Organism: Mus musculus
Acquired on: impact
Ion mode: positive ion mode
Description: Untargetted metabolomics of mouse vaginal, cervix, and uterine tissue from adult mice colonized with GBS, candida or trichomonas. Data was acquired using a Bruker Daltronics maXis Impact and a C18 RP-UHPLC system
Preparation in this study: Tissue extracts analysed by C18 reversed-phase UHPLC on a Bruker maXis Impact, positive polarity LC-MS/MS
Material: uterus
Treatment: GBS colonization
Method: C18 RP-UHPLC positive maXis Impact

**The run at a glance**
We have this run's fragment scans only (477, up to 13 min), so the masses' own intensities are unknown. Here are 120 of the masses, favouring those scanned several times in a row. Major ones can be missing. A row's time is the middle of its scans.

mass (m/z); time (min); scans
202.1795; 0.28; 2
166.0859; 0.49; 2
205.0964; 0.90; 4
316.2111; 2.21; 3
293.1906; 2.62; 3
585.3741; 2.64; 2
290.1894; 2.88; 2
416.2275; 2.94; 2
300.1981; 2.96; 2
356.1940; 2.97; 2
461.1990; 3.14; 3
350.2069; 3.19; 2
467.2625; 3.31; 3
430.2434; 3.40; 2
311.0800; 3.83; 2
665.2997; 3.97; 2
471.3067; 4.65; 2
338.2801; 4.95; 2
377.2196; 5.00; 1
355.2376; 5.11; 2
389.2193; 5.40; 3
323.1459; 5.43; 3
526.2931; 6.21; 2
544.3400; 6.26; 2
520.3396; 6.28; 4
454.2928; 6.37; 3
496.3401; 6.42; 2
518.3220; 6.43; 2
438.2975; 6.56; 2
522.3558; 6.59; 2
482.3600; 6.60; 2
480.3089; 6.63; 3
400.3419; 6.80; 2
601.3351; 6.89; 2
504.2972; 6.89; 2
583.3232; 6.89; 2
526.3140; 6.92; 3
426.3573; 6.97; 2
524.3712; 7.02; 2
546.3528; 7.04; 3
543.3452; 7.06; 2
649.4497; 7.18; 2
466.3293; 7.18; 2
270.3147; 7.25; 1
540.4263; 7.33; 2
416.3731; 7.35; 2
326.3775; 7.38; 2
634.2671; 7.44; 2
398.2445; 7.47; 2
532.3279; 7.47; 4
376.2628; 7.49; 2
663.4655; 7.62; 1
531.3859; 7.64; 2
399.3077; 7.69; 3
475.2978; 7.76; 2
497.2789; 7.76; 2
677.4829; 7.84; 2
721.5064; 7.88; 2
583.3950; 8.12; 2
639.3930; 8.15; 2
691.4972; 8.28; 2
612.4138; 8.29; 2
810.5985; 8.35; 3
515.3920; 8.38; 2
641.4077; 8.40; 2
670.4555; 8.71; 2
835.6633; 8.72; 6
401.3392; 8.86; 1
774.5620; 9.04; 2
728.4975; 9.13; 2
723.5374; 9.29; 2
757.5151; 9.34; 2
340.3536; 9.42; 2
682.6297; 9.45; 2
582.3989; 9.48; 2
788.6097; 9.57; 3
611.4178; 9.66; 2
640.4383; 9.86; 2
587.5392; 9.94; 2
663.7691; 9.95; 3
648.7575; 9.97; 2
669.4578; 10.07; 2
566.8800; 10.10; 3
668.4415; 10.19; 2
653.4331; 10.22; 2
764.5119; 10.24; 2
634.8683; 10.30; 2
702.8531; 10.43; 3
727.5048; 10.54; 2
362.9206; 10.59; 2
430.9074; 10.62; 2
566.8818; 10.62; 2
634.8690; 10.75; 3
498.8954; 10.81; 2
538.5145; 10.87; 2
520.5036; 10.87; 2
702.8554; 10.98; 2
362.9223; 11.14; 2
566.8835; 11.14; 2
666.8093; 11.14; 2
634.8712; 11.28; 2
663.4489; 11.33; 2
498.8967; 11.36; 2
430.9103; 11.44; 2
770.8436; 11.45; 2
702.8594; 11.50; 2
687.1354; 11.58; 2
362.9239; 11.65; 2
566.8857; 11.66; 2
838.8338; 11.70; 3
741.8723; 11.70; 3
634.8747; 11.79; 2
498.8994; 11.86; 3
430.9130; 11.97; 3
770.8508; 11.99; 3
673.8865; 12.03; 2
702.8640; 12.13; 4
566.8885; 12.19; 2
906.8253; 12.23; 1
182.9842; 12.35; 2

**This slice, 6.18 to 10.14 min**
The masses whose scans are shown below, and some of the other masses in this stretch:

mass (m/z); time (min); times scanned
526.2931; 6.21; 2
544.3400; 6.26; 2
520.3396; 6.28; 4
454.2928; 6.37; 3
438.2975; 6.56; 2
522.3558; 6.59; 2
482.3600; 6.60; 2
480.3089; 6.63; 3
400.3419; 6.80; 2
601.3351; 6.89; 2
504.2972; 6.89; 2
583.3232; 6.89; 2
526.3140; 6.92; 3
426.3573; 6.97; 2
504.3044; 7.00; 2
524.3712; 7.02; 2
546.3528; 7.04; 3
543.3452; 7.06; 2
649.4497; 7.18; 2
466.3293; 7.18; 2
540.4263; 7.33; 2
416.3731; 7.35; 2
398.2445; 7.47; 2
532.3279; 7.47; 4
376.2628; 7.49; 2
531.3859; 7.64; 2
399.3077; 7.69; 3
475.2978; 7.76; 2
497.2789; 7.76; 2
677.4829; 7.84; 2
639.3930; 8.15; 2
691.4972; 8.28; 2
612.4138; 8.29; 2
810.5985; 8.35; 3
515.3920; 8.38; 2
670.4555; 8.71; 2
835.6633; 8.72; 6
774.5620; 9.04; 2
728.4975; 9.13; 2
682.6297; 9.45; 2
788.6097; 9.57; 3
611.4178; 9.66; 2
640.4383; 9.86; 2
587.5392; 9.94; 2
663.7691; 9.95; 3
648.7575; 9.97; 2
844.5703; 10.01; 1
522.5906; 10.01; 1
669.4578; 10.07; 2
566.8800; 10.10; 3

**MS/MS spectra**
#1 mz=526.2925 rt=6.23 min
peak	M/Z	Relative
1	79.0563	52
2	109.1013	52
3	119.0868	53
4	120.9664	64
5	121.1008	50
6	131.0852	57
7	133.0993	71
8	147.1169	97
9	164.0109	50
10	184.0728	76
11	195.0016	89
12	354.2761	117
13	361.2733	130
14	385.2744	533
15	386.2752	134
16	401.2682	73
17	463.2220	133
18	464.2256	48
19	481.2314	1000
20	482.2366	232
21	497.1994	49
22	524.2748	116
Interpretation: The ion is C27H45NO7P+. Class: Glycerophospholipids. A better scan would help confirm this.
Peak formulas, by exact mass: 109.1013 C8H13+; 121.1008 C9H13+; 131.0852 C10H11+; 147.1169 C11H15+; 164.0109 C4H7NO4P+; 184.0728 C5H15NO4P+; 361.2733 C23H37O3+ (loss of C4H8NO4P); 385.2744 C25H37O3+ (loss of C2H8NO4P); 463.2220 C25H36O6P+; 481.2314 C25H38O7P+ (loss of C2H7N)

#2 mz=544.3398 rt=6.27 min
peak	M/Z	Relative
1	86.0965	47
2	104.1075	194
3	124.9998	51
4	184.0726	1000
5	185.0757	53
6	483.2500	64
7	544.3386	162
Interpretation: Probably LPC 20:4, C28H50NO7P, as [M+H]+.
Peak formulas, by exact mass: 86.0965 C5H12N+; 104.1075 C5H14NO+; 124.9998 C2H6O4P+; 184.0726 C5H15NO4P+; 544.3386 precursor

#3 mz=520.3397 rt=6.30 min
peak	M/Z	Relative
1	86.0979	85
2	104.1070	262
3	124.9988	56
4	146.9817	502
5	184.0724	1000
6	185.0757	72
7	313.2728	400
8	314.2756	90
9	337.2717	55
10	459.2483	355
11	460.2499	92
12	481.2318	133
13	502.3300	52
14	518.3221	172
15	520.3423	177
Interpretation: Tentatively the lipid LPC 18:2 (C26H50NO7P, [M+H]+).
Peak formulas, by exact mass: 104.1070 C5H14NO+; 124.9988 C2H6O4P+; 184.0724 C5H15NO4P+; 313.2728 C19H37O3+; 337.2717 C21H37O3+ (loss of C5H14NO4P); 502.3300 C26H49NO6P+ (loss of H2O); 520.3423 precursor

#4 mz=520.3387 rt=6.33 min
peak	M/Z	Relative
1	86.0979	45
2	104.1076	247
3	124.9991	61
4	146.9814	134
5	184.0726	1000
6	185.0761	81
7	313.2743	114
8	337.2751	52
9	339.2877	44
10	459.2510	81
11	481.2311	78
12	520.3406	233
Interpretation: Tentatively the lipid LPC 18:2 (C26H50NO7P, [M+H]+).
Peak formulas, by exact mass: 104.1076 C5H14NO+; 124.9991 C2H6O4P+; 184.0726 C5H15NO4P+; 313.2743 C19H37O3+; 337.2751 C21H37O3+ (loss of C5H14NO4P); 339.2877 C21H39O3+ (loss of C5H12NO4P); 520.3406 precursor

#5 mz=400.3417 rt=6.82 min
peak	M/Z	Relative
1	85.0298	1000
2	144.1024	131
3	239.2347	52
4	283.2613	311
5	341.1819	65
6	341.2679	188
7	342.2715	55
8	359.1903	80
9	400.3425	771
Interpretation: The ion is C23H46NO4+. A better scan would help confirm this.

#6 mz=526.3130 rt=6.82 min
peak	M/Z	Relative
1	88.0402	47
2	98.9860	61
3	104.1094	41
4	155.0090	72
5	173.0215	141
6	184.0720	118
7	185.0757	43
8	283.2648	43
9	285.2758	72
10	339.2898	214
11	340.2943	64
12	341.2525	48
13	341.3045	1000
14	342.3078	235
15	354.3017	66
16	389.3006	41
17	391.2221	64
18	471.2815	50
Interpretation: Tentatively the lipid LPS 18:0 (C24H48NO9P, [M+H]+).
Peak formulas, by exact mass: 88.0402 C3H6NO2+; 155.0090 C3H8O5P+; 173.0215 C3H10O6P+; 184.0720 C5H15NO4P+; 283.2648 C18H35O2+; 339.2898 C21H39O3+ (loss of C3H10NO6P); 341.3045 C21H41O3+ (loss of C3H8NO6P); 354.3017 C21H40NO3+ (loss of C3H9O6P); 391.2221 C19H36O6P+ (loss of C5H13NO3)

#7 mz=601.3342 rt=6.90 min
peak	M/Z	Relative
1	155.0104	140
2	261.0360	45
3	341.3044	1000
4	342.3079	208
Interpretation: Probably LPI 18:0, C27H53O12P, as [M+H]+.
Peak formulas, by exact mass: 155.0104 C3H8O5P+; 261.0360 C6H14O9P+; 341.3044 C21H41O3+

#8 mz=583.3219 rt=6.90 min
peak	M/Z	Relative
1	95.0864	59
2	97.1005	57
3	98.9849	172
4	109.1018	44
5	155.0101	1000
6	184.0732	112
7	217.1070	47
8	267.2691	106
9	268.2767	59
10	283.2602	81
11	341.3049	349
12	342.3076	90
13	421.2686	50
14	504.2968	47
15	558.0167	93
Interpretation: Elutes with scan 7, and the two masses fit one molecule, C27H53O12P, as [M+H]+ there and [M+H-H2O]+ here. Probably LPI 18:0, C27H53O12P, as [M+H-H2O]+.
Peak formulas, by exact mass: 95.0864 C7H11+; 97.1005 C7H13+; 98.9849 H4O4P+; 109.1018 C8H13+; 155.0101 C3H8O5P+; 217.1070 C10H17O5+; 267.2691 C18H35O+; 341.3049 C21H41O3+; 421.2686 C21H42O6P+ (loss of C6H10O5)

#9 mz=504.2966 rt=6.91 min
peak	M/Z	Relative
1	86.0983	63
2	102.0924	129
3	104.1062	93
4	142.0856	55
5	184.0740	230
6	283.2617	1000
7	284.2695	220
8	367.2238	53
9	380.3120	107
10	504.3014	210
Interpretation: Low-mass fragments fit 104.1062 C5H14NO+, 102.0924 C5H12NO+.

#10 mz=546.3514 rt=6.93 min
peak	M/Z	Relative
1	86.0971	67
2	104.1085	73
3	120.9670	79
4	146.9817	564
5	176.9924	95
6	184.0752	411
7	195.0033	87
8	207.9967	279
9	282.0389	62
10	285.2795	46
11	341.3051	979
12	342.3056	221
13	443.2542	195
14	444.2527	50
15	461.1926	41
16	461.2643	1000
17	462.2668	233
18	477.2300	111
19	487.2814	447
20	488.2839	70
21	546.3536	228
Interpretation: Probably LPC 18:0, C26H54NO7P, as [M+Na]+.
Peak formulas, by exact mass: 86.0971 C5H12N+; 120.9670 C2H2O4P+; 146.9817 C2H5NaO4P+; 176.9924 C3H7NaO5P+; 184.0752 C12H10NO+; 195.0033 C3H9NaO6P+; 207.9967 C3H8NNaO6P+; 285.2795 C18H37O2+; 341.3051 C21H41O3+; 443.2542 C21H41NaO6P+ (loss of C5H13NO); 461.2643 C21H43NaO7P+ (loss of C5H11N); 487.2814 C23H45NaO7P+ (loss of C3H9N); 546.3536 precursor

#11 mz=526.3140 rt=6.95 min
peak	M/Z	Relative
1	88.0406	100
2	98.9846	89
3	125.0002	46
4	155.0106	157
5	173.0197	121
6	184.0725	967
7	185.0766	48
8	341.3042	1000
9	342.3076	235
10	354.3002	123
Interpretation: Tentatively the lipid LPS 18:0 (C24H48NO9P, [M+H]+).
Peak formulas, by exact mass: 98.9846 H4O4P+; 125.0002 C2H6O4P+; 155.0106 C3H8O5P+; 173.0197 C3H10O6P+; 184.0725 C5H15NO4P+; 341.3042 C21H41O3+ (loss of C3H8NO6P); 354.3002 C21H40NO3+ (loss of C3H9O6P)

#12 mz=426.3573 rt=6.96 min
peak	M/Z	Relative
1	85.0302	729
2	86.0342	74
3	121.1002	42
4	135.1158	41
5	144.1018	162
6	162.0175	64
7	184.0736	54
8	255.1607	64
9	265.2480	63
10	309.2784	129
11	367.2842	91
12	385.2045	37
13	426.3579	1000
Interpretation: The ion is C25H48NO4+.

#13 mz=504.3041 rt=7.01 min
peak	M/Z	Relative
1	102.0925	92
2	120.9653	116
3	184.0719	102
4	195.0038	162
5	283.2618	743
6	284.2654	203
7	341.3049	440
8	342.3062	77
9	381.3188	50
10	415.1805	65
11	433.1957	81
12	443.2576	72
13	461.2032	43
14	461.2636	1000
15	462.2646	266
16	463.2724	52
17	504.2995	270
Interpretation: Tentatively the lipid LPE 18:0 (C23H48NO7P, [M+Na]+). A better scan would help confirm this.
Peak formulas, by exact mass: 102.0925 C5H12NO+; 283.2618 C18H35O2+; 341.3049 C21H41O3+ (loss of C2H7NNaO4P); 461.2636 C21H43NaO7P+ (loss of C2H5N); 504.2995 precursor

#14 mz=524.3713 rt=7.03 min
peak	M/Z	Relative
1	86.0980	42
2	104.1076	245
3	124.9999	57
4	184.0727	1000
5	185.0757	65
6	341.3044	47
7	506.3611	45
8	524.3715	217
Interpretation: Comes out with scan 10, and the two masses fit one molecule, C26H54NO7P, as [M+Na]+ there and [M+H]+ here. Lipid: LPC 18:0 (C26H54NO7P, [M+H]+).
Peak formulas, by exact mass: 104.1076 C5H14NO+; 124.9999 C2H6O4P+; 184.0727 C5H15NO4P+; 341.3044 C21H41O3+ (loss of C5H14NO4P); 506.3611 C26H53NO6P+ (loss of H2O); 524.3715 precursor

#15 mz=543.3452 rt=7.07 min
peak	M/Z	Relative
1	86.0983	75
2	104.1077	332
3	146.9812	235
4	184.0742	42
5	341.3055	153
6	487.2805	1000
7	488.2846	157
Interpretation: Tentatively the lipid LPS 18:0 (C24H48NO9P, [M+NH4]+). This ion alone may not settle the call.
Peak formulas, by exact mass: 104.1077 C5H14NO+; 487.2805 C20H44N2O9P+ (loss of C4H8)

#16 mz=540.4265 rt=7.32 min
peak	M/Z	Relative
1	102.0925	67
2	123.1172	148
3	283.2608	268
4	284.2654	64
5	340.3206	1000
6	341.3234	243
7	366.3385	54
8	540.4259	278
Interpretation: Likely formula C31H57NO6 ([M+H]+, ion C31H58NO6+). Class: Fatty Acyls.
Chance of each structure for C31H57NO6 [M+H]+: CCCCCCCCCCCCCCCC(=O)OCCN1C(C)(C)CC(OC(=O)CCC(=O)O)CC1(C)C (in silico) (23%); none of these (77%)
Peak formulas, by exact mass: 102.0925 C5H12NO+; 123.1172 C9H15+; 283.2608 C18H35O2+; 340.3206 C21H42NO2+; 366.3385 C23H44NO2+ (loss of C8H14O4); 540.4259 precursor

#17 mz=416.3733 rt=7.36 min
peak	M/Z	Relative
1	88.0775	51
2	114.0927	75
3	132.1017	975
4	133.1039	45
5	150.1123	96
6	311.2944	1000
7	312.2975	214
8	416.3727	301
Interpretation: Tentatively CCCCCCCCCCCCCCCCCC(=O)OCCN(CCO)CCO or a related isomer (C24H49NO4, [M+H]+). Class: Fatty Acyls.
Peak formulas, by exact mass: 132.1017 C6H14NO2+; 150.1123 C6H16NO3+; 311.2944 C20H39O2+ (loss of C4H11NO2); 416.3727 precursor

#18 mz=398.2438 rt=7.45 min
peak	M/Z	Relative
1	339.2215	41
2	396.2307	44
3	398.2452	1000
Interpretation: The ion is C26H33NNaO+. This ion alone may not settle the call.

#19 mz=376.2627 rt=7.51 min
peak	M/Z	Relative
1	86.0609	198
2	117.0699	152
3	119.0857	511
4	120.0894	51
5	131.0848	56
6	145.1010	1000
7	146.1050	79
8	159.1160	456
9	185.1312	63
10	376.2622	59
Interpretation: Best ion formula, uncertain: C26H34NO+.
Peak formulas, by exact mass: 86.0609 C4H8NO+; 117.0699 C9H9+; 119.0857 C9H11+; 131.0848 C10H11+; 145.1010 C11H13+; 159.1160 C12H15+; 185.1312 C14H17+ (loss of C12H17NO); 376.2622 precursor

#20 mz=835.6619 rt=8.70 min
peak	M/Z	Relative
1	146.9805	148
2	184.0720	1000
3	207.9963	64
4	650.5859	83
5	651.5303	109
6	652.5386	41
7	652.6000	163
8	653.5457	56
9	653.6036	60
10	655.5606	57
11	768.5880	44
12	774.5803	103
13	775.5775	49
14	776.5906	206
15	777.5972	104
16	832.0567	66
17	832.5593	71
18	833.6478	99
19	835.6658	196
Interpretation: The ion is C47H93N2NaO6P+. Class: Sphingolipids.
Peak formulas, by exact mass: 207.9963 C3H8NNaO6P+; 776.5906 C44H84NNaO6P+ (loss of C3H9N); 835.6658 precursor

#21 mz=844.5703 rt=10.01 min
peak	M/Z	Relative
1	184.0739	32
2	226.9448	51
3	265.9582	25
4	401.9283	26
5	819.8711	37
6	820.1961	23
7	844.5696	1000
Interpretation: Best ion formula, uncertain: C45H83NO11P+. A better scan would help confirm this.

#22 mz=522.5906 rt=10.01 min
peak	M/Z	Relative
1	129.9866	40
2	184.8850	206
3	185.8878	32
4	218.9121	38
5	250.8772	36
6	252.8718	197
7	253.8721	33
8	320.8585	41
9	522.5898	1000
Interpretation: Likely inorganic or metal-containing ion.

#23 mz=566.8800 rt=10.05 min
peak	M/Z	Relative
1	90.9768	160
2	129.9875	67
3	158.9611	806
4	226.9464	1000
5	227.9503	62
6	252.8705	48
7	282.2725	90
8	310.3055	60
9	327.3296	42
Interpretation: Likely inorganic or metal-containing ion.

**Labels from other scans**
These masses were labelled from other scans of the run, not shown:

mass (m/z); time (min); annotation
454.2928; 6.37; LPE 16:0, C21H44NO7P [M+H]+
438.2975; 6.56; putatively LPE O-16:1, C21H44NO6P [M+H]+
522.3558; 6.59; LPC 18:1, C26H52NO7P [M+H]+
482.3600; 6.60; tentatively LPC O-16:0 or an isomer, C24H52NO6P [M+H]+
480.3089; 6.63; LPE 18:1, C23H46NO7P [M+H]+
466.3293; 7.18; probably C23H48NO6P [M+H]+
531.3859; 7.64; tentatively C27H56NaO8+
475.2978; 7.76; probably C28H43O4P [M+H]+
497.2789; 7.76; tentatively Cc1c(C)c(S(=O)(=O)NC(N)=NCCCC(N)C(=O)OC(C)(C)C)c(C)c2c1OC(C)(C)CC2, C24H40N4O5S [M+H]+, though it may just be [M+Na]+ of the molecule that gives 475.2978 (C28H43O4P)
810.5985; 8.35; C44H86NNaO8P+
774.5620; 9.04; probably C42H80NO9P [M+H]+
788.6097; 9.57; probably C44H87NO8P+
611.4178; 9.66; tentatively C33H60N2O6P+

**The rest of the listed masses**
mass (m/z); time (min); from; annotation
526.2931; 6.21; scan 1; probably C27H45NO7P+
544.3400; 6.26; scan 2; likely LPC 20:4, C28H50NO7P [M+H]+
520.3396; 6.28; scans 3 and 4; tentatively LPC 18:2, C26H50NO7P [M+H]+
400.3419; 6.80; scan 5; probably C23H46NO4+
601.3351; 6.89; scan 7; likely LPI 18:0, C27H53O12P [M+H]+
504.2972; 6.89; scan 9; no label
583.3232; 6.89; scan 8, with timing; probably [M+H-H2O]+ of the molecule that gives 601.3351 (likely LPI 18:0)
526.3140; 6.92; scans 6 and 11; tentatively LPS 18:0, C24H48NO9P [M+H]+
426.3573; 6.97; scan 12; probably C25H48NO4+
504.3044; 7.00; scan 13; tentatively LPE 18:0, C23H48NO7P [M+Na]+
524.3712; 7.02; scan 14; LPC 18:0, C26H54NO7P [M+H]+
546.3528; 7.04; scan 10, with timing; probably [M+Na]+ of the molecule that gives 524.3712 (LPC 18:0)
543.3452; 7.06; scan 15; tentatively LPS 18:0, C24H48NO9P [M+NH4]+
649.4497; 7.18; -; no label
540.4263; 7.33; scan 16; probably C31H57NO6 [M+H]+
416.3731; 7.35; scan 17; tentatively CCCCCCCCCCCCCCCCCC(=O)OCCN(CCO)CCO or an isomer, C24H49NO4 [M+H]+, usually a lab contaminant
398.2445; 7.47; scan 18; probably C26H33NNaO+
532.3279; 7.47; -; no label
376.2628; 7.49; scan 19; tentatively C26H34NO+
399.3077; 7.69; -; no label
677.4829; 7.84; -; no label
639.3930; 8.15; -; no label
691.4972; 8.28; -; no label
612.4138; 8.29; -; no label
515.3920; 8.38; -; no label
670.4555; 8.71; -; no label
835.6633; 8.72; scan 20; C47H93N2NaO6P+
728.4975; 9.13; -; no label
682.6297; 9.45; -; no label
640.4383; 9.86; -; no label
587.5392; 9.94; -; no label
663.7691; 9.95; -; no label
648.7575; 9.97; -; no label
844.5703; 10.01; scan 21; tentatively C45H83NO11P+
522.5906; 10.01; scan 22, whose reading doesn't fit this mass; no label
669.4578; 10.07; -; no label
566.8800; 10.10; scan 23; probably an inorganic or metal-containing ion

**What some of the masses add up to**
- At 6.89 min, 2 masses probably come from one molecule, likely LPI 18:0 (C27H53O12P): 601.3351 [M+H]+ and 583.3232 [M+H-H2O]+.
- At 7.02 min, 2 masses probably come from one molecule, LPC 18:0 (C26H54NO7P): 524.3712 [M+H]+ and 546.3528 [M+Na]+.